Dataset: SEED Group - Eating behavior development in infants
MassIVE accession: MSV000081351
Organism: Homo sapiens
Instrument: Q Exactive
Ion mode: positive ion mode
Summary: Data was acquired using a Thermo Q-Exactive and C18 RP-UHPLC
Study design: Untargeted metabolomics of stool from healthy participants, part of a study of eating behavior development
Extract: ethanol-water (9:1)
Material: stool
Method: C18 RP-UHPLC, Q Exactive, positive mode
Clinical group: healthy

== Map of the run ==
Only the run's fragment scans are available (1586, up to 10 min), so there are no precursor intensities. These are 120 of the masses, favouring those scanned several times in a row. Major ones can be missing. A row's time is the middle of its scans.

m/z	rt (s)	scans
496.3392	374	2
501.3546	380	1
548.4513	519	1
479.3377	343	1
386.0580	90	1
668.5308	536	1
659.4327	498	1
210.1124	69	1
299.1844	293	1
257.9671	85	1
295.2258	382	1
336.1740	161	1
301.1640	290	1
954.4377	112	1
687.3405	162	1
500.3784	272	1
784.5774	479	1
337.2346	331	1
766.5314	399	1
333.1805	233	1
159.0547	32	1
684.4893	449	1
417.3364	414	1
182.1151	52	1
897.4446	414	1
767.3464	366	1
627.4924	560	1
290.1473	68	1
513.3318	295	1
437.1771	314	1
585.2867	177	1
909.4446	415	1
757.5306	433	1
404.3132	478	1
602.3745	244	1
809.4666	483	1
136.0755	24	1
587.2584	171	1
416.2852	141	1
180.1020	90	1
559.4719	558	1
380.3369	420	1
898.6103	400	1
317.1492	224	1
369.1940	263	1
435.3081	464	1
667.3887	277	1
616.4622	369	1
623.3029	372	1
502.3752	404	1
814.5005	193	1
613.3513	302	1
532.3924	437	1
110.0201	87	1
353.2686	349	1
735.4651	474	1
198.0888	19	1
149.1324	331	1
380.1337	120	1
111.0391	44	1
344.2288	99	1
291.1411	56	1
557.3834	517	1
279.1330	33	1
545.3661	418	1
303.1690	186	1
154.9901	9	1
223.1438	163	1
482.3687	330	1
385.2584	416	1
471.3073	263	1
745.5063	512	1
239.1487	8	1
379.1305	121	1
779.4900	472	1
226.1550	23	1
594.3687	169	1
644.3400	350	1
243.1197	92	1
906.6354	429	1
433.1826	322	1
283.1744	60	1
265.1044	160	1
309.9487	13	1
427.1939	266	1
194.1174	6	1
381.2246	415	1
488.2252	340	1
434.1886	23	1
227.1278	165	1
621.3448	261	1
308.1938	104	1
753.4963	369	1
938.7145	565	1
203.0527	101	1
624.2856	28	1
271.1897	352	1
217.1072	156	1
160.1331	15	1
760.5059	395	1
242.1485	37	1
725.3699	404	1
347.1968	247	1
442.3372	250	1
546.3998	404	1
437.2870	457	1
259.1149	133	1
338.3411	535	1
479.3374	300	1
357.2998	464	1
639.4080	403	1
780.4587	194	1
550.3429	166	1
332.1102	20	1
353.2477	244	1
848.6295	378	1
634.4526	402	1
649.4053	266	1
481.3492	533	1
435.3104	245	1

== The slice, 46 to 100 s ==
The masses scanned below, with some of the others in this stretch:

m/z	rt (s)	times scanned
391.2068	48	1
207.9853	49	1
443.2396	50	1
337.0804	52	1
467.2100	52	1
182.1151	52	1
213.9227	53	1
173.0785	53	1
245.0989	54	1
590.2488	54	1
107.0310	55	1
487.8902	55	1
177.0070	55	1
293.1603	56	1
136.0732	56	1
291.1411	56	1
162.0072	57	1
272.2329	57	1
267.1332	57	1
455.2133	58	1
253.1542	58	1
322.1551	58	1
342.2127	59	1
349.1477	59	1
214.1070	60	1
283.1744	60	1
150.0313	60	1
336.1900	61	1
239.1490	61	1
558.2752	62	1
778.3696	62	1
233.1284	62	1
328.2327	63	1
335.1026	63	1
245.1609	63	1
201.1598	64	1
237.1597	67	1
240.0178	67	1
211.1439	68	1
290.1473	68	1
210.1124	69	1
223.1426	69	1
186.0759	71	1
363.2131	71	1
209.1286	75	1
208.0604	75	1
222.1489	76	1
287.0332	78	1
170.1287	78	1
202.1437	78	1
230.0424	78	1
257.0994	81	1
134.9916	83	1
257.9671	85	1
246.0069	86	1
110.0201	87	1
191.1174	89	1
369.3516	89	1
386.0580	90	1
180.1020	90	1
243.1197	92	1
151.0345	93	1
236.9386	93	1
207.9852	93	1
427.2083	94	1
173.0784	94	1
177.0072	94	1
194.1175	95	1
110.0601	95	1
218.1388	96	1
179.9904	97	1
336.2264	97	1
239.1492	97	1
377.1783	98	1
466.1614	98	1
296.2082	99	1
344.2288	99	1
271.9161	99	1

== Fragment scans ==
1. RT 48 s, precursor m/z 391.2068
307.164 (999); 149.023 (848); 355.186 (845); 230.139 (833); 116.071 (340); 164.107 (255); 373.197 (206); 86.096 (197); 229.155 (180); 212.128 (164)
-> Ion C17H31N2O8+, likely [M+H]+ of C17H30N2O8; structure open. Likely class: Carboxylic acids and derivatives. This scan alone may not settle the call.
Annotated peaks: 373.197 C17H29N2O7+; 355.186 C17H27N2O6+; 307.164 C16H23N2O4+; 230.139 C11H20NO4+; 229.155 C11H21N2O3+; 212.128 C11H18NO3+; 164.107 C10H14NO+; 149.023 C8H5O3+; 116.071 C5H10NO2+; 86.096 C5H12N+

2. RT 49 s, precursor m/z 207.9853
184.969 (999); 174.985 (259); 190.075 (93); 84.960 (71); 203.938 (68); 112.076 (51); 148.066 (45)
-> Reads as inorganic or metal-containing ion.

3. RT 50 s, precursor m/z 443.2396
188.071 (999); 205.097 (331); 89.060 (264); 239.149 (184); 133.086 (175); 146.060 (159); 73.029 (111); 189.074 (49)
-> By mass alone: 89.060 C4H9O2+, 73.029 C3H5O2+. Ranked ion formulas (unconfirmed): C21H35N2O8+, score 0.27. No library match.

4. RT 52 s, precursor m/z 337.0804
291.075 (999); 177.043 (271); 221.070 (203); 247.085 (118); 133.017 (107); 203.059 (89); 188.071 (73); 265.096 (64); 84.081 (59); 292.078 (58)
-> Reads as metal adduct ion.

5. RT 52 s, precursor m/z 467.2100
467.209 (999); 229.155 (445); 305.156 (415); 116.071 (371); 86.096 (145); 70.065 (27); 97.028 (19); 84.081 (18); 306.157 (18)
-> Precursor loses C6H10O5 to 305.156. By mass alone: 116.071 C5H10NO2+, 86.096 C5H12N+, 70.065 C4H8N+. Ranked ion formulas (unconfirmed): C25H31N4O3S+, score 0.22. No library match.

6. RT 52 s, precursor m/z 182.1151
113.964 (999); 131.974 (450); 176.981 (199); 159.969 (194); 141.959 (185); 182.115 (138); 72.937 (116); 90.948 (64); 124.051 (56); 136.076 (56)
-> Ion formula C8H17NNaO2+; adduct and structure open. This ion alone may not settle the call. Some main peaks are unassigned, so the spectrum may be mixed.

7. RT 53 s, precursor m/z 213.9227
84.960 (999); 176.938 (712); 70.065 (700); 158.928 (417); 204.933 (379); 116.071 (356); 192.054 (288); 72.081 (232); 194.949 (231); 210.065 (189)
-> No formula scored well. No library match.

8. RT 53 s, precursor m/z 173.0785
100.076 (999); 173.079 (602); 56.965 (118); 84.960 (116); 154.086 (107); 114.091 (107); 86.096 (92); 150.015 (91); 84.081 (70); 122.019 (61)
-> Tentative composition C6H14NaO4+. The call may need more than this one scan. Some main peaks are unassigned, so the spectrum may be mixed.

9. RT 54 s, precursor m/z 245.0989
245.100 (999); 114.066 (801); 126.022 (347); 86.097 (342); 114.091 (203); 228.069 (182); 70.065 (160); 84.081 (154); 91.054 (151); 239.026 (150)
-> By mass alone: 114.066 C4H8N3O+, 91.054 C7H7+. No formula scored well. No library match.

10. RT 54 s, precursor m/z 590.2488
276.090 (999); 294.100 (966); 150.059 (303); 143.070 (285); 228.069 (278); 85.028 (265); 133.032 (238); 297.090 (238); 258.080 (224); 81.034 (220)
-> By mass alone: 143.070 C7H11O3+, 85.028 C4H5O2+, 81.034 C5H5O+. No formula scored well. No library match.

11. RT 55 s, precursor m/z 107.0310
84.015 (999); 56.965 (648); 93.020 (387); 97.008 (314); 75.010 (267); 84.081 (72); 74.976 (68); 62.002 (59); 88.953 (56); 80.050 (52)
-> No formula scored well. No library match.

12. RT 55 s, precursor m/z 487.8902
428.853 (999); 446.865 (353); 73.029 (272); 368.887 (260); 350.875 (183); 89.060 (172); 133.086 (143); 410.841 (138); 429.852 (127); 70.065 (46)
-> Reads as inorganic or metal-containing ion.

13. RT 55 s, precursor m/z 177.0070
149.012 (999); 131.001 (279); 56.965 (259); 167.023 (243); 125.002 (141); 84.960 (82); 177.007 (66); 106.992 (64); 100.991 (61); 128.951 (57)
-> Reads as metal adduct ion.

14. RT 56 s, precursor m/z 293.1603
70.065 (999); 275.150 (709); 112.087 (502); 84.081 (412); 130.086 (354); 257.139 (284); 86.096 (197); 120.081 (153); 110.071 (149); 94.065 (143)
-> Tentative composition C14H21N4O3+. This scan alone may not settle the call.
Annotated peaks: 275.150 C14H19N4O2+; 257.139 C14H17N4O+; 130.086 C6H12NO2+; 120.081 C8H10N+; 112.087 C5H10N3+; 110.071 C5H8N3+; 94.065 C6H8N+; 86.096 C5H12N+; 84.081 C5H10N+; 70.065 C4H8N+

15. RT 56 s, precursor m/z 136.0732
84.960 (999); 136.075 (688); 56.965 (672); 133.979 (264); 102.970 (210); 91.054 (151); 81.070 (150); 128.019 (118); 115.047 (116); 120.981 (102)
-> Ion formula C6H11NNaO+; adduct and structure open. This ion alone may not settle the call. Some main peaks are unassigned, so the spectrum may be mixed.

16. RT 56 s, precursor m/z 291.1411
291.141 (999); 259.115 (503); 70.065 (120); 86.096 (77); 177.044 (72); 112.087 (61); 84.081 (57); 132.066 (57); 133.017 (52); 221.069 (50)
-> Precursor loses CH4O to 259.115. By mass alone: 132.066 C5H10NO3+, 112.087 C5H10N3+, 86.096 C5H12N+, 84.081 C5H10N+, 70.065 C4H8N+. Ranked ion formulas (unconfirmed): C9H19N6O5+, score 0.22. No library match.

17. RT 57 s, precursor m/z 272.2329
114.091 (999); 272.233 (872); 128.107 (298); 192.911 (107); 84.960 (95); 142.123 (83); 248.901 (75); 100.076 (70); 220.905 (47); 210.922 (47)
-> Ion C14H30N3O2+, likely [M+H]+ of C14H29N3O2; structure open.
Annotated peaks: 272.233 C14H30N3O2+ (precursor); 142.123 C8H16NO+; 128.107 C7H14NO+; 114.091 C6H12NO+; 100.076 C5H10NO+

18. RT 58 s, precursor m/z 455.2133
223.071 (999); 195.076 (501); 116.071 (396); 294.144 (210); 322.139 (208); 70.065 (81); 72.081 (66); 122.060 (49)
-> Ranked ion formulas (unconfirmed): C20H31N4O8+, score 0.52. If right, neutral C20H30N4O8, [M+H]+. Under C20H31N4O8+: assigned ions: 322.139 C15H20N3O5+, 294.144 C14H20N3O4+, 223.071 C10H11N2O4+, 195.076 C9H11N2O3+, 122.060 C7H8NO+, 116.071 C5H10NO2+, 72.081 C4H10N+, 70.065 C4H8N+. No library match.

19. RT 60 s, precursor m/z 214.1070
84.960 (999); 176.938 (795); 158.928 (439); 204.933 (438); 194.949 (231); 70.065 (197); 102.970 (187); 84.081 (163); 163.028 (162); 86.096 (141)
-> Ion formula C10H16NO4+; adduct and structure open. This ion alone may not settle the call. Some main peaks are unassigned, so the spectrum may be mixed.

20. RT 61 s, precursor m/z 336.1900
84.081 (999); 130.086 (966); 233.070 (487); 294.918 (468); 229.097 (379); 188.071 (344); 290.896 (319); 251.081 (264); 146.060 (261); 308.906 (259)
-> By mass alone: 130.086 C6H12NO2+, 84.081 C5H10N+. No formula scored well. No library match.

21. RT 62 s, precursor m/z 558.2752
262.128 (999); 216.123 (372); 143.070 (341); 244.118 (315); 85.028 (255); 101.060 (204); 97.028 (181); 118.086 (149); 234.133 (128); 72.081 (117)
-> Ion C23H44NO14+, likely [M+H]+ of C23H43NO14; structure open.
Annotated peaks: 262.128 C11H20NO6+; 244.118 C11H18NO5+; 234.133 C10H20NO5+; 216.123 C10H18NO4+; 143.070 C7H11O3+; 118.086 C5H12NO2+; 101.060 C5H9O2+; 97.028 C5H5O2+; 85.028 C4H5O2+; 72.081 C4H10N+

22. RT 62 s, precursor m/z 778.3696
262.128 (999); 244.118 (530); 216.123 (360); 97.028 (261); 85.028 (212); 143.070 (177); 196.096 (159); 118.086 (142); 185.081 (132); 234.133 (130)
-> By mass alone: 143.070 C7H11O3+, 118.086 C5H12NO2+, 97.028 C5H5O2+, 85.028 C4H5O2+. No formula scored well. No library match.

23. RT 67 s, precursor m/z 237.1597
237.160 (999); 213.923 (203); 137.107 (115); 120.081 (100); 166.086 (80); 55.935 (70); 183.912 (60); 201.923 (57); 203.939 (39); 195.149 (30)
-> Tentative composition C13H21N2O2+. This scan alone may not settle the call.

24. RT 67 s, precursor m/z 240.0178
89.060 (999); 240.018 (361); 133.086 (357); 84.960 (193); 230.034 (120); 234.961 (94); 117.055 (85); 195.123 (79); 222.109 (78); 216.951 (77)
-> By mass alone: 117.055 C5H9O3+, 89.060 C4H9O2+. No formula scored well. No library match.

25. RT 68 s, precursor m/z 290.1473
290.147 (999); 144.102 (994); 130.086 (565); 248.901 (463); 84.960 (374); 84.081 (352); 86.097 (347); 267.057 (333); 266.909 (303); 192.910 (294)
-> Ion C13H21N3NaO3+, likely [M+Na]+ of C13H21N3O3; structure open. This ion alone may not settle the call.
Annotated peaks: 290.147 C13H21N3NaO3+ (precursor); 144.102 C7H14NO2+; 130.086 C6H12NO2+; 86.097 C5H12N+; 84.081 C5H10N+

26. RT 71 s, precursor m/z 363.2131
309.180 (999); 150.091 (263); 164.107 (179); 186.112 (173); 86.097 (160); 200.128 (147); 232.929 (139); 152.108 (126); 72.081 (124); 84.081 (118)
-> Ion C16H31N2O7+, likely [M+H]+ of C16H30N2O7; structure open.
Annotated peaks: 309.180 C16H25N2O4+; 200.128 C10H18NO3+; 186.112 C9H16NO3+; 164.107 C10H14NO+; 152.108 C9H14NO+; 150.091 C9H12NO+; 86.097 C5H12N+; 84.081 C5H10N+; 72.081 C4H10N+

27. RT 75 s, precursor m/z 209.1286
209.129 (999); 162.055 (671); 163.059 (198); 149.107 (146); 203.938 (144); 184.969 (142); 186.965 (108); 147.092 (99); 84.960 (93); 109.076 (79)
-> Tentative composition C11H17N2O2+.

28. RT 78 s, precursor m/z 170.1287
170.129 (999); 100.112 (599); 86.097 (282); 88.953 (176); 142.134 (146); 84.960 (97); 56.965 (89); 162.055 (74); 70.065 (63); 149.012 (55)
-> Tentative composition C8H16N3O+.
Ranked candidates for C8H15N3O [M+H]+: 2-amino-4-pentyl-1,4-dihydroimidazol-5-one, CCCCCC1N=C(N)NC1=O (0.17); other (0.83)
Annotated peaks: 170.129 C8H16N3O+ (precursor); 142.134 C7H16N3+; 100.112 C6H14N+; 86.097 C5H12N+; 70.065 C4H8N+

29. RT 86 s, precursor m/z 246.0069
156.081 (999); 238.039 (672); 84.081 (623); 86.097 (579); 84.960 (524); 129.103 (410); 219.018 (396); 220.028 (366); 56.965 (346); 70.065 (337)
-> No formula scored well. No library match.

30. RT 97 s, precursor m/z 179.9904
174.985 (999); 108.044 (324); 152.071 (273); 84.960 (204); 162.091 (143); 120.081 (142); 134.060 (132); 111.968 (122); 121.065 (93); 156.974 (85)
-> No formula scored well. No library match.

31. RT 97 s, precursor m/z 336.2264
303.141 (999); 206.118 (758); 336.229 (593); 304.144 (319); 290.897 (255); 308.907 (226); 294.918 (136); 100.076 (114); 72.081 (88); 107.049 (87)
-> Tentative composition C18H30N3O3+. This scan alone may not settle the call.

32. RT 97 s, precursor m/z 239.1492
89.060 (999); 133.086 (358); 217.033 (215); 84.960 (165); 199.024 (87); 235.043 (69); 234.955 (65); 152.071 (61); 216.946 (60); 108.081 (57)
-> Likely pentaethylene glycol, OCCOCCOCCOCCOCCO (C10H22O6, [M+H]+).
Ranked candidates for C10H22O6 [M+H]+: pentaethylene glycol, OCCOCCOCCOCCOCCO (0.83); other (0.17)
Annotated peaks: 89.060 C4H9O2+ from *CCOCCO

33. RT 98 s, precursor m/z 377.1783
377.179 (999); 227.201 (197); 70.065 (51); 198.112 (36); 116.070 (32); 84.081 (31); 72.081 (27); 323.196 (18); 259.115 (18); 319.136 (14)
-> By mass alone: 116.070 C5H10NO2+, 84.081 C5H10N+, 72.081 C4H10N+, 70.065 C4H8N+. No formula scored well. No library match.

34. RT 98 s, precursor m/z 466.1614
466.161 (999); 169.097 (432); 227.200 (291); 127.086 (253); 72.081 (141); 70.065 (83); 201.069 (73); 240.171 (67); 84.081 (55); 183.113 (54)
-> By mass alone: 169.097 C8H13N2O2+, 84.081 C5H10N+, 72.081 C4H10N+, 70.065 C4H8N+. Ranked ion formulas (unconfirmed): C19H29N3NaO7S+, score 0.10. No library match.

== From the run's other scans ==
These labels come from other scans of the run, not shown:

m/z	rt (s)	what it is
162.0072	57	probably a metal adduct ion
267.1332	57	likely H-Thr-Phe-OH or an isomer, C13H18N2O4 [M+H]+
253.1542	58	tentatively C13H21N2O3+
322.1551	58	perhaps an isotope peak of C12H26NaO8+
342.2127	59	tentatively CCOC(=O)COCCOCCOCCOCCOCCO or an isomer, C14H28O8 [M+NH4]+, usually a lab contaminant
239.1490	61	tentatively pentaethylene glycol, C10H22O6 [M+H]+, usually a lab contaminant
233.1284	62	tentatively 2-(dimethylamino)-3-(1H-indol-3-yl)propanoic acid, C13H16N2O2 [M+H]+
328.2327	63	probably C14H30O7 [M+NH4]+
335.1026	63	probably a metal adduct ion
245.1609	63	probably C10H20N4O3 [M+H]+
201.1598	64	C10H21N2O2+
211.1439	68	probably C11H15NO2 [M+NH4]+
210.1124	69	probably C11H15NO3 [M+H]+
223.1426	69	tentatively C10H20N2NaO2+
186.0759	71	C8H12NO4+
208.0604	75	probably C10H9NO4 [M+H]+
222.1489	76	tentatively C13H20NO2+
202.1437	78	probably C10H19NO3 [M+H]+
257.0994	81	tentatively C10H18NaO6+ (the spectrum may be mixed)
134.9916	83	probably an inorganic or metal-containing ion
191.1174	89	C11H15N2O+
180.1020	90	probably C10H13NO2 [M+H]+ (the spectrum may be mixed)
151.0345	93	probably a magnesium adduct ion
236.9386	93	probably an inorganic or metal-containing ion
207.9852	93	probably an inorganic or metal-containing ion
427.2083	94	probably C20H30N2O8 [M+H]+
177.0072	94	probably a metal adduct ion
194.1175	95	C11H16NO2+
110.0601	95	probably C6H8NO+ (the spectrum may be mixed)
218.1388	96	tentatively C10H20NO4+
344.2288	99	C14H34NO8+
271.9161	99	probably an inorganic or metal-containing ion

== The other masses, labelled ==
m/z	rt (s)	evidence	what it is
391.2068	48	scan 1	probably C17H30N2O8 [M+H]+
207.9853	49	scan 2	probably an inorganic or metal-containing ion
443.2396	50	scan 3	unknown
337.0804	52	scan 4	probably a metal adduct ion
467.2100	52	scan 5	unknown
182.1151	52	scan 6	probably C8H17NNaO2+ (the spectrum may be mixed)
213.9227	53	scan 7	unknown
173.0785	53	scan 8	tentatively C6H14NaO4+ (the spectrum may be mixed)
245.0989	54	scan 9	unknown
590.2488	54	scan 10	unknown
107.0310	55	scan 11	unknown
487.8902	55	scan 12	probably an inorganic or metal-containing ion
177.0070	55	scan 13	probably a metal adduct ion
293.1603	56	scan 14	tentatively C14H21N4O3+
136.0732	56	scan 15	probably C6H11NNaO+ (the spectrum may be mixed)
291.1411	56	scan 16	unknown
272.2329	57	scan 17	probably C14H29N3O2 [M+H]+
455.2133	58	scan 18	unknown
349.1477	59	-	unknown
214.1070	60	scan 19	probably C10H16NO4+ (the spectrum may be mixed)
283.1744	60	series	probably an ethoxylated polymer, one of a series 44.026 Da apart in neutral mass
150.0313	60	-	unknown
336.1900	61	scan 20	unknown
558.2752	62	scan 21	probably C23H43NO14 [M+H]+
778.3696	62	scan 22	unknown
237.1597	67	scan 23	tentatively C13H21N2O2+
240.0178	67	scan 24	unknown
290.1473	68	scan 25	probably C13H21N3O3 [M+Na]+
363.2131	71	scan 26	probably C16H30N2O7 [M+H]+
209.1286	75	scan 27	tentatively C11H17N2O2+
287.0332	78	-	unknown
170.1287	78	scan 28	tentatively C8H16N3O+
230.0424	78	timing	probably [M+Na]+ of the molecule that gives 208.0604 (C10H9NO4)
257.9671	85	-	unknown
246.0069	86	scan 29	unknown
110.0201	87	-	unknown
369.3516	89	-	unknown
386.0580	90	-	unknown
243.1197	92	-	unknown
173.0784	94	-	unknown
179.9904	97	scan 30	unknown
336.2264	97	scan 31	tentatively C18H30N3O3+
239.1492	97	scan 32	likely pentaethylene glycol, C10H22O6 [M+H]+, usually a lab contaminant
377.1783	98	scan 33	unknown
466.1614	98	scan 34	unknown
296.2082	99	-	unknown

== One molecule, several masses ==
- At 75 s, 2 masses probably come from one molecule, C10H9NO4: 208.0604 [M+H]+ and 230.0424 [M+Na]+.